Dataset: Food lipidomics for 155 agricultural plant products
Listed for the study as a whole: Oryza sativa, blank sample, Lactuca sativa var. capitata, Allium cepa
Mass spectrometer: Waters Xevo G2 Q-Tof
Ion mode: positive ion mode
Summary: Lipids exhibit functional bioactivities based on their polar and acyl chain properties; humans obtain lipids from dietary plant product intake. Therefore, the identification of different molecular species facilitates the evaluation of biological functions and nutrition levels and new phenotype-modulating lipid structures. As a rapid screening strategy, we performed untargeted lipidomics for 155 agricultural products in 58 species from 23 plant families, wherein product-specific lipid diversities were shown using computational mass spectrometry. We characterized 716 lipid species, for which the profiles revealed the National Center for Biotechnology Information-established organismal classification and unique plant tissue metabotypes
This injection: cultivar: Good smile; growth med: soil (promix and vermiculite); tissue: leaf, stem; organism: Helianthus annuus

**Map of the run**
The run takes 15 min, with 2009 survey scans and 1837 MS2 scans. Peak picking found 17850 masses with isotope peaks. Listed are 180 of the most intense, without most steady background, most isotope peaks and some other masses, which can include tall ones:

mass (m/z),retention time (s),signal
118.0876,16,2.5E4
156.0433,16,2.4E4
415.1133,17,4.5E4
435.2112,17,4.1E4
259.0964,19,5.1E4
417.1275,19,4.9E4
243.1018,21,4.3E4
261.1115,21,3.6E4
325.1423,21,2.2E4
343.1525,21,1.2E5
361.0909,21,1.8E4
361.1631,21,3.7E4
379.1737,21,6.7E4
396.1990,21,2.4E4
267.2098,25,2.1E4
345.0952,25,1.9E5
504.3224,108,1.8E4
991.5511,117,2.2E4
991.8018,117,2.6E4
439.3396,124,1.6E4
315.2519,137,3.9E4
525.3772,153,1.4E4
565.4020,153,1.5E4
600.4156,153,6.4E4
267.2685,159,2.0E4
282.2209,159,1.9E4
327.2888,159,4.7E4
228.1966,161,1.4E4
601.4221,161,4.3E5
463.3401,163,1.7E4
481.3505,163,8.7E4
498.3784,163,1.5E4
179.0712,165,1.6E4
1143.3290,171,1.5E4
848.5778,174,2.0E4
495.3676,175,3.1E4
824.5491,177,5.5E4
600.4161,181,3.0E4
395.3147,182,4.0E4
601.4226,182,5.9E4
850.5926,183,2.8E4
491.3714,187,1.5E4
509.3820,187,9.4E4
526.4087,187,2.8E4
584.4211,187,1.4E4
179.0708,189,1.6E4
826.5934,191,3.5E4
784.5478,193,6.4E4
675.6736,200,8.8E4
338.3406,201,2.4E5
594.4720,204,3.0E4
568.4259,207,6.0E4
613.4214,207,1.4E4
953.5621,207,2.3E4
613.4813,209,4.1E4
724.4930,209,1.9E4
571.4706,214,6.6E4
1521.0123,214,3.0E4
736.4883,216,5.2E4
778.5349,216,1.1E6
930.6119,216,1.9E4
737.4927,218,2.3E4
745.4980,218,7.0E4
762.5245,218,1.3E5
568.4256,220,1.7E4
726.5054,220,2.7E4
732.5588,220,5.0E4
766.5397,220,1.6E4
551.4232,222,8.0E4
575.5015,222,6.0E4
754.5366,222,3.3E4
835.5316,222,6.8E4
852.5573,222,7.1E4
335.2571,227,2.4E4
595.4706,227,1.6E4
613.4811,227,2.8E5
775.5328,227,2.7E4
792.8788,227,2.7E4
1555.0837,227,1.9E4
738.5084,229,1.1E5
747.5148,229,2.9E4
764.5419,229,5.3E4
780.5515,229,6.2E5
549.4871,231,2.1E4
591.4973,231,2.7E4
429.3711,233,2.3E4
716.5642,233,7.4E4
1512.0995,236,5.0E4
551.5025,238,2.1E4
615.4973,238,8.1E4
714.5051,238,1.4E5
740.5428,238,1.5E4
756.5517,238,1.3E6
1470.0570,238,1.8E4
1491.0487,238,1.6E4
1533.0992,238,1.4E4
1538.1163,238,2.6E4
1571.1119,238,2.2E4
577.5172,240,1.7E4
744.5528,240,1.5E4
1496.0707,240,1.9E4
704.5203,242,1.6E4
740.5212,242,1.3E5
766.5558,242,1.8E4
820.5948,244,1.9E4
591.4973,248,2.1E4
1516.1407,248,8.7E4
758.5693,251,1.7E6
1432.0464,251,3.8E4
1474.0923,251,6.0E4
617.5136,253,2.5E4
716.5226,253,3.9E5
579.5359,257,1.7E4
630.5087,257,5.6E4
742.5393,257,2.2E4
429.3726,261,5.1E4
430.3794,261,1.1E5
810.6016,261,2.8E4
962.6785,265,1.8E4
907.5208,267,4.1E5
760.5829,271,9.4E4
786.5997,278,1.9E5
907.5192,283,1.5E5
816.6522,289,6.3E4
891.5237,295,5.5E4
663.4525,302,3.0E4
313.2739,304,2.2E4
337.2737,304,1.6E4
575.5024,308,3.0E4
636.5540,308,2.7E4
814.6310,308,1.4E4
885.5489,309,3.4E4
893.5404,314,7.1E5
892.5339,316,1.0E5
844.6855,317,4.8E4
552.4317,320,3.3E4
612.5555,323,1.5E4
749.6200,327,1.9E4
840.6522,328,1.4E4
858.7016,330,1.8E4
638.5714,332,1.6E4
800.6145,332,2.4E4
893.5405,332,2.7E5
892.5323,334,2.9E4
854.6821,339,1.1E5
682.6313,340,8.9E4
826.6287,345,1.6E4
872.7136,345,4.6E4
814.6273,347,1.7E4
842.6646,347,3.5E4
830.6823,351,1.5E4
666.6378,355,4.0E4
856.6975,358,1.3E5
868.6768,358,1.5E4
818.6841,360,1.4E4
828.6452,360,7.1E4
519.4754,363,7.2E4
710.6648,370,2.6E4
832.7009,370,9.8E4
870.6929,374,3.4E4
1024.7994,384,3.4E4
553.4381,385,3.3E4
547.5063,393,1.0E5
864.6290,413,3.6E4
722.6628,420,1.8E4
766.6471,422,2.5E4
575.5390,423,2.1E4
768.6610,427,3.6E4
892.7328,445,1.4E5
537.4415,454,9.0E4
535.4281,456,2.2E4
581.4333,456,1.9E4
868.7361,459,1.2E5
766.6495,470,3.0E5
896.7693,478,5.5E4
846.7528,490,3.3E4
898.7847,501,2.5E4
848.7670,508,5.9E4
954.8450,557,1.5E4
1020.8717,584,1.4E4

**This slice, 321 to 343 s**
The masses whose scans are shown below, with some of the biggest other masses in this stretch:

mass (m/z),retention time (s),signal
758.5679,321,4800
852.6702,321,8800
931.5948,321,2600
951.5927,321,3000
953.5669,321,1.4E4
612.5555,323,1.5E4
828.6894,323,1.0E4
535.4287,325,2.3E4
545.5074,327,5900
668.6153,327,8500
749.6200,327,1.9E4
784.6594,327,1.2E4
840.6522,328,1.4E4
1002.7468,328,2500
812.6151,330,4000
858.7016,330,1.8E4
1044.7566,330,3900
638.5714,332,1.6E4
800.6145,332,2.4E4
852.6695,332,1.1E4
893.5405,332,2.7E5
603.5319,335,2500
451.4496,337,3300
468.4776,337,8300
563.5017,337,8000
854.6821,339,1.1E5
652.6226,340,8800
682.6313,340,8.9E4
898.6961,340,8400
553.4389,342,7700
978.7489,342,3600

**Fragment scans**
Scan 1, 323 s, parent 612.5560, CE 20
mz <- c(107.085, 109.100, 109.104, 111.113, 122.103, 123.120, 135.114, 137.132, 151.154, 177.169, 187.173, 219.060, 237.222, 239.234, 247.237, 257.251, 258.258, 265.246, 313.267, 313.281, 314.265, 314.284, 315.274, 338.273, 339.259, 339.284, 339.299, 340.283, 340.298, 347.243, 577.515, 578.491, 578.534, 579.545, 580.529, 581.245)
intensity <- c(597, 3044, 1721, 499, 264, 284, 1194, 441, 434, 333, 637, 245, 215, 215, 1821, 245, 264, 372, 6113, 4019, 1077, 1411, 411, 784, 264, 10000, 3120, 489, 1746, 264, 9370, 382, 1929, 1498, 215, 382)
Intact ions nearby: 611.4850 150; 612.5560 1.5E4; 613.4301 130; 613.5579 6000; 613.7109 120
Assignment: Ion formula C37H74NO5+; adduct and structure open. A better scan would help confirm this. Some main peaks are unassigned, so the spectrum may be mixed.

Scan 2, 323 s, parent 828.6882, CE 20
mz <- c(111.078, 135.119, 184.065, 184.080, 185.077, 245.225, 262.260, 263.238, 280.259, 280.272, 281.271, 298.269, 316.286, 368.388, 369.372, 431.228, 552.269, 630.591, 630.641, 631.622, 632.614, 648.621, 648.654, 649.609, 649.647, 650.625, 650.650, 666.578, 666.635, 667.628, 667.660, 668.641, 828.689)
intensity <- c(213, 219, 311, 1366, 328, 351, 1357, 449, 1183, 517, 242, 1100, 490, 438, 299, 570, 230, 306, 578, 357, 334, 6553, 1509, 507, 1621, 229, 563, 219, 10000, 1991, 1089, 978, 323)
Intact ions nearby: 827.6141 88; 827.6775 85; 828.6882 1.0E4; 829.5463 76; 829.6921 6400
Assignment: Likely the lipid HexCer 42:1;O3 (C48H93NO9, [M+H]+).
Peaks:
828.689: C48H94NO9+ (precursor)
667.660: C43H87O4+
666.635: C42H84NO4+
649.647: C43H85O3+
649.609: C42H81O4+
648.654: C47H84+•
648.621: C46H80O+•
431.228: C21H35O9+
368.388: C24H50NO+
316.286: C18H38NO3+
263.238: C18H31O+

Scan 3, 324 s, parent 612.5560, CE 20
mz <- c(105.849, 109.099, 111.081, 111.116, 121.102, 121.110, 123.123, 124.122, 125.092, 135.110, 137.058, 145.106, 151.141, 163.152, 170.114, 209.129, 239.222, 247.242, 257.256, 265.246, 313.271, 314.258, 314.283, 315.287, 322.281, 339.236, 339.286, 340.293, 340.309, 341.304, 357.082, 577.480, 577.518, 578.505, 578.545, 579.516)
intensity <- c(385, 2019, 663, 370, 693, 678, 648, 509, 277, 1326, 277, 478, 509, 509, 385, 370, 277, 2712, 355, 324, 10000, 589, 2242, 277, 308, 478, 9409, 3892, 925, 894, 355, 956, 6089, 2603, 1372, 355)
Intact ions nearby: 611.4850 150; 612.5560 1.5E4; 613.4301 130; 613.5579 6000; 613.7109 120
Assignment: Ion formula C37H74NO5+; adduct and structure open.
Peaks:
577.518: C37H69O4+ (loss of H2O + NH3)
341.304: C21H41O3+
314.283: C22H36N+
313.271: C19H37O3+
247.242: C18H31+
121.102: C9H13+
111.081: C7H11O+

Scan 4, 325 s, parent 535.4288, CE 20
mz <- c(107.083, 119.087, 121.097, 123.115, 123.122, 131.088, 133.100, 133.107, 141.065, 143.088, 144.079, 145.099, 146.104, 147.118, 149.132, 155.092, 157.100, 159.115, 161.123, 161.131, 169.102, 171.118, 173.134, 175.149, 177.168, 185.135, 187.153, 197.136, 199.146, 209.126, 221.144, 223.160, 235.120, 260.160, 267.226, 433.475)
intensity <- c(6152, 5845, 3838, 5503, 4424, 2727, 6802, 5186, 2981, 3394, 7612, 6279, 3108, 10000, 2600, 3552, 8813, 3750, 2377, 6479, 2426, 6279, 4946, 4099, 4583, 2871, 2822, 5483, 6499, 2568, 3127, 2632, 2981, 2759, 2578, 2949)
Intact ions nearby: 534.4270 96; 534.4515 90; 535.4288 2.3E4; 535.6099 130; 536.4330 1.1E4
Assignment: Ion formula probably C40H55+. A better scan would help confirm this. Some main peaks are unassigned, so the spectrum may be mixed.

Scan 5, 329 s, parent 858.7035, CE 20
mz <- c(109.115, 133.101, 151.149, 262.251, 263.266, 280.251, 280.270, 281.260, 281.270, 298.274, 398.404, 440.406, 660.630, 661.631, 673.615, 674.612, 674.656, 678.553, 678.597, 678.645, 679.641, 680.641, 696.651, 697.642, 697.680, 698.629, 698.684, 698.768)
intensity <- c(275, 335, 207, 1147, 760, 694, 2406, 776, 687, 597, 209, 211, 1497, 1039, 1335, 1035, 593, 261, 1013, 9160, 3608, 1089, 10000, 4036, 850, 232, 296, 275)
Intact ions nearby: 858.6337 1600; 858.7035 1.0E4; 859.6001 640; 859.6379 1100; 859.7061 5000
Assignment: Ion C49H96NO10+, likely [M+H]+ of C49H95NO10; structure open. Likely class: Sphingolipids.
Peaks:
697.642: C46H83NO3+•
696.651: C43H86NO5+
679.641: C47H83O2+
678.597: C46H78O3+•
661.631: C47H81O+
660.630: C43H82NO3+
298.274: C18H36NO2+
262.251: C18H32N+

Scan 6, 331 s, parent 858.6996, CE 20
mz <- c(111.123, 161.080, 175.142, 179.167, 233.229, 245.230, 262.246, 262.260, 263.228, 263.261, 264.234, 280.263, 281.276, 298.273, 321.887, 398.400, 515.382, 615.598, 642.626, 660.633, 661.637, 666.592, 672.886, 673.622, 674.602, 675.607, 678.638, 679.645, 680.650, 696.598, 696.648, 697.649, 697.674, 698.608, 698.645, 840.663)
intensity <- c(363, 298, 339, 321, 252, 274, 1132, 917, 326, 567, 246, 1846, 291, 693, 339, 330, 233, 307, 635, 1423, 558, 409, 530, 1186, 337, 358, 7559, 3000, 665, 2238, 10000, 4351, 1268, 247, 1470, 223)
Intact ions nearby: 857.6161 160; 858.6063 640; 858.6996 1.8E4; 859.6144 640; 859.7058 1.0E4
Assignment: Ion C49H96NO10+, likely [M+H]+ of C49H95NO10; structure open.
Peaks:
698.645: C46H84NO3+
696.648: C43H86NO5+
678.638: C43H84NO4+
660.633: C43H82NO3+
298.273: C18H36NO2+
280.263: C18H34NO+

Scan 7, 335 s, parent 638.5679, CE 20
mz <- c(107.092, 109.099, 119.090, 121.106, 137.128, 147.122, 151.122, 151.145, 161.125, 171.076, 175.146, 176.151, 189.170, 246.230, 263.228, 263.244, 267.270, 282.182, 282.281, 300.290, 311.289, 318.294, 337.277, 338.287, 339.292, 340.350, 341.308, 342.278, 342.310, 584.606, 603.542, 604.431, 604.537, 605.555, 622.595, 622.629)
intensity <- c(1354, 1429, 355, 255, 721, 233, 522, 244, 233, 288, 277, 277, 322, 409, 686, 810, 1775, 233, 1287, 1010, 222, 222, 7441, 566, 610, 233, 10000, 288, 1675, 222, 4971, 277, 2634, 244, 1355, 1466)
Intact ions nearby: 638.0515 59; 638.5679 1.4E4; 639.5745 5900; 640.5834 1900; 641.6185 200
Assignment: Ion formula C39H76NO5+; adduct and structure open. Likely class: Glycerolipids.
Peaks:
341.308: C24H39N+•
338.287: C24H36N+
337.277: C24H35N+•
300.290: C18H38NO2+
267.270: C18H35O+

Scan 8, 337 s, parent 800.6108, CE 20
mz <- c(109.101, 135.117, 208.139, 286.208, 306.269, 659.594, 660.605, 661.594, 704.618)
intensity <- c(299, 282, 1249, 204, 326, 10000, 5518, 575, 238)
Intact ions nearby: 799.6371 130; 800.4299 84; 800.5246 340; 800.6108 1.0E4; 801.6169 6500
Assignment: Lipid: PE 40:2 (C45H86NO8P, [M+H]+).
Peaks:
660.605: C39H83NO4P+
659.594: C43H79O4+

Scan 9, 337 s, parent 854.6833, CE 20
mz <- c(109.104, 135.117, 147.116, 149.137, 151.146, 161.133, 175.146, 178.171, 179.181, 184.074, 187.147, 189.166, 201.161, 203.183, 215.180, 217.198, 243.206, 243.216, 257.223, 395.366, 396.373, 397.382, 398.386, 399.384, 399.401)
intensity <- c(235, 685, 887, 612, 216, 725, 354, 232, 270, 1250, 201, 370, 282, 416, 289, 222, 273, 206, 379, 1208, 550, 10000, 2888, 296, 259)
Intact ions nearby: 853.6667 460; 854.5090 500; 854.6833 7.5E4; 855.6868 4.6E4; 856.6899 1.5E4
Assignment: [M+NH4]+ of C53H88O7. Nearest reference: *OCC1OC(OC2CCC3(C)C(=CCC4C3CCC3(C)C(C(C)CCC(CC)C(C)C)CCC43)C2)C(O)C(O)C1O with * = one 18:3 acyl chain; the fit is partial.
Peaks:
397.382: C29H49+
395.366: C29H47+
215.180: C16H23+
161.133: C12H17+
147.116: C11H15+
135.117: C10H15+

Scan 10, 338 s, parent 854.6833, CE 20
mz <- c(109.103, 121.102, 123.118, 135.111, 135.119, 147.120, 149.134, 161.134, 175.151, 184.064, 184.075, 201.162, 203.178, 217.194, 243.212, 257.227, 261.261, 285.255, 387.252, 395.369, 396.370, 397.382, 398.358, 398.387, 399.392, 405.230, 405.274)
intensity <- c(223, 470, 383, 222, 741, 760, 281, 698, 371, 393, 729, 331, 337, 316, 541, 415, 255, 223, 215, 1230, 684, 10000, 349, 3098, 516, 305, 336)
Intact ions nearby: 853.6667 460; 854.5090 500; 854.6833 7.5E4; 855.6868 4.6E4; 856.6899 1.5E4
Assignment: Ion C53H92NO7+, likely [M+NH4]+ of C53H88O7; structure open. Likely class: Steroids and steroid derivatives.
Candidates for C53H88O7 [M+NH4]+, with the chance of each:
CCCCCC=CCC=CCC=CCCCCC(=O)OCC1OC(OC2CCC3(C)C(=CCC4C3CCC3(C)C(C(C)CCC(CC)C(C)C)CCC43)C2)C(O)C(O)C1O (in silico): 0.15
something else: 0.85
Peaks:
397.382: C29H49+
395.369: C29H47+
257.227: C19H29+
243.212: C18H27+
184.075: C12H10NO+
121.102: C9H13+

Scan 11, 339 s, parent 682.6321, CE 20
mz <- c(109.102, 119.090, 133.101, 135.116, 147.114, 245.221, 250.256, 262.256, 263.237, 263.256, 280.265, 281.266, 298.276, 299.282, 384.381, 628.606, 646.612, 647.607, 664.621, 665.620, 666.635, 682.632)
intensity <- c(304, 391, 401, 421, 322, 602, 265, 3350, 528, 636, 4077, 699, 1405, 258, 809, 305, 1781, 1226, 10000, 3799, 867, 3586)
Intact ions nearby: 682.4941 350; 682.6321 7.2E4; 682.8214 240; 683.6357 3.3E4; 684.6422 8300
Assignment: Ion C42H84NO5+, likely [M+H]+ of C42H83NO5; structure open. Likely class: Sphingolipids.
Peaks:
682.632: C42H84NO5+ (precursor)
664.621: C42H82NO4+ (loss of H2O)
646.612: C42H80NO3+ (loss of 2 H2O)
298.276: C18H36NO2+
280.265: C18H34NO+
263.237: C18H31O+
135.116: C10H15+
133.101: C10H13+

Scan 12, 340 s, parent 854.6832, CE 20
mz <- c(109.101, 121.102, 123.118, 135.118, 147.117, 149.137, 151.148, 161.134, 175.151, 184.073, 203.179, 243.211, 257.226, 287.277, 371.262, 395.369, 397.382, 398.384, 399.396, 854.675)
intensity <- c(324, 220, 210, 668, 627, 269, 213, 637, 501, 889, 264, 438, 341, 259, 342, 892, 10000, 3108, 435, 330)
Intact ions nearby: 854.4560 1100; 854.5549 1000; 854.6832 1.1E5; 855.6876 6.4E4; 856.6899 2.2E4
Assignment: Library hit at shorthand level: *OCC1OC(OC2CCC3(C)C(=CCC4C3CCC3(C)C(C(C)CCC(CC)C(C)C)CCC43)C2)C(O)C(O)C1O with * = one 18:3 acyl chain | C53H88O7 | [M+NH4]+. Double-bond position and branching are not determined.
Peaks:
397.382: C29H49+
395.369: C29H47+
257.226: C19H29+
243.211: C18H27+
203.179: C15H23+
151.148: C11H19+
147.117: C11H15+
135.118: C10H15+
121.102: C9H13+
109.101: C8H13+

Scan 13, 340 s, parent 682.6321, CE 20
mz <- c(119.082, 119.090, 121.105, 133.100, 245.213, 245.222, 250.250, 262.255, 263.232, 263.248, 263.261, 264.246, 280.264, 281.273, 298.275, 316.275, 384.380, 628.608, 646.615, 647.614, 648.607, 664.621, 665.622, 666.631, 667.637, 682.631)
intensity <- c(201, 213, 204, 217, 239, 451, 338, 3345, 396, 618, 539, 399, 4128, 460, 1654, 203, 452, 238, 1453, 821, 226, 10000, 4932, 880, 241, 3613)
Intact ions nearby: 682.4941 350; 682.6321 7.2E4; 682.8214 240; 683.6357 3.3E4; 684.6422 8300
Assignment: Ion C42H84NO5+, likely [M+H]+ of C42H83NO5; structure open. Likely class: Sphingolipids.
Peaks:
682.631: C42H84NO5+ (precursor)
664.621: C42H82NO4+ (loss of H2O)
646.615: C42H80NO3+ (loss of 2 H2O)
298.275: C18H36NO2+
280.264: C18H34NO+
262.255: C18H32N+

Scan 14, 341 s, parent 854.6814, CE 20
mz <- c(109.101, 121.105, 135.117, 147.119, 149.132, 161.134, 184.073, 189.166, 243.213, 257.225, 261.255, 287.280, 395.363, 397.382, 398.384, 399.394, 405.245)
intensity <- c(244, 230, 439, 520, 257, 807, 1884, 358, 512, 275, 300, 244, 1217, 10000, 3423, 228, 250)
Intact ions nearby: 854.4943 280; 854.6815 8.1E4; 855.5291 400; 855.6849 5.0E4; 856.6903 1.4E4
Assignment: Ion C53H92NO7+, likely [M+NH4]+ of C53H88O7; structure open.
Candidates for C53H88O7 [M+NH4]+, with the chance of each:
CCCCCC=CCC=CCC=CCCCCC(=O)OCC1OC(OC2CCC3(C)C(=CCC4C3CCC3(C)C(C(C)CCC(CC)C(C)C)CCC43)C2)C(O)C(O)C1O (in silico): 0.10
something else: 0.90
Peaks:
397.382: C29H49+
161.134: C12H17+
135.117: C10H15+

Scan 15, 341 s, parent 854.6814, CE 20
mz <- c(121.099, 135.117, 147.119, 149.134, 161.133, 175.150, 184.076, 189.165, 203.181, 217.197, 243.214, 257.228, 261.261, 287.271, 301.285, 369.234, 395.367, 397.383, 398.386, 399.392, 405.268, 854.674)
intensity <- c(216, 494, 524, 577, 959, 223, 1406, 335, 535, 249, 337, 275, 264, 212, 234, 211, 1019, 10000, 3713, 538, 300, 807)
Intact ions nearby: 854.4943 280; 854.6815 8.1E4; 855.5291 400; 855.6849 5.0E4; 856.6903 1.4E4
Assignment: Ion C53H92NO7+, likely [M+NH4]+ of C53H88O7; structure open. Likely class: Steroids and steroid derivatives.
Candidates for C53H88O7 [M+NH4]+, with the chance of each:
CCCCCC=CCC=CCC=CCCCCC(=O)OCC1OC(OC2CCC3(C)C(=CCC4C3CCC3(C)C(C(C)CCC(CC)C(C)C)CCC43)C2)C(O)C(O)C1O (in silico): 0.15
something else: 0.85
Peaks:
397.383: C29H49+
395.367: C29H47+
203.181: C15H23+
184.076: C12H10NO+
161.133: C12H17+
135.117: C10H15+

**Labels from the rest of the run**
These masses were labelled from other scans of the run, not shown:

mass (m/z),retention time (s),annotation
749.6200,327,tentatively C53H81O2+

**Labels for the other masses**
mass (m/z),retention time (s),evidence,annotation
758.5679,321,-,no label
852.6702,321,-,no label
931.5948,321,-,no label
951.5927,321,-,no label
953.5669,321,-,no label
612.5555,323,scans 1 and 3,probably C37H74NO5+ (the spectrum may be mixed)
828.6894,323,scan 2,"likely HexCer 42:1;O3, C48H93NO9 [M+H]+"
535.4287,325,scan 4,tentatively C40H55+ (the spectrum may be mixed)
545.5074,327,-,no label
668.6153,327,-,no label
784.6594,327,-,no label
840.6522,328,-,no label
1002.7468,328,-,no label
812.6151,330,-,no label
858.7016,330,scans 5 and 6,probably C49H95NO10 [M+H]+
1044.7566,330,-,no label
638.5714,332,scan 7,C39H76NO5+
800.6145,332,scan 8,"PE 40:2, C45H86NO8P [M+H]+"
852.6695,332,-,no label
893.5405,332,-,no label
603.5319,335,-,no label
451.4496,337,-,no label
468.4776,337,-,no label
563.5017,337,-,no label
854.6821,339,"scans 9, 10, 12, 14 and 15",probably C53H88O7 [M+NH4]+
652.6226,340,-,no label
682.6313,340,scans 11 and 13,probably C42H83NO5 [M+H]+
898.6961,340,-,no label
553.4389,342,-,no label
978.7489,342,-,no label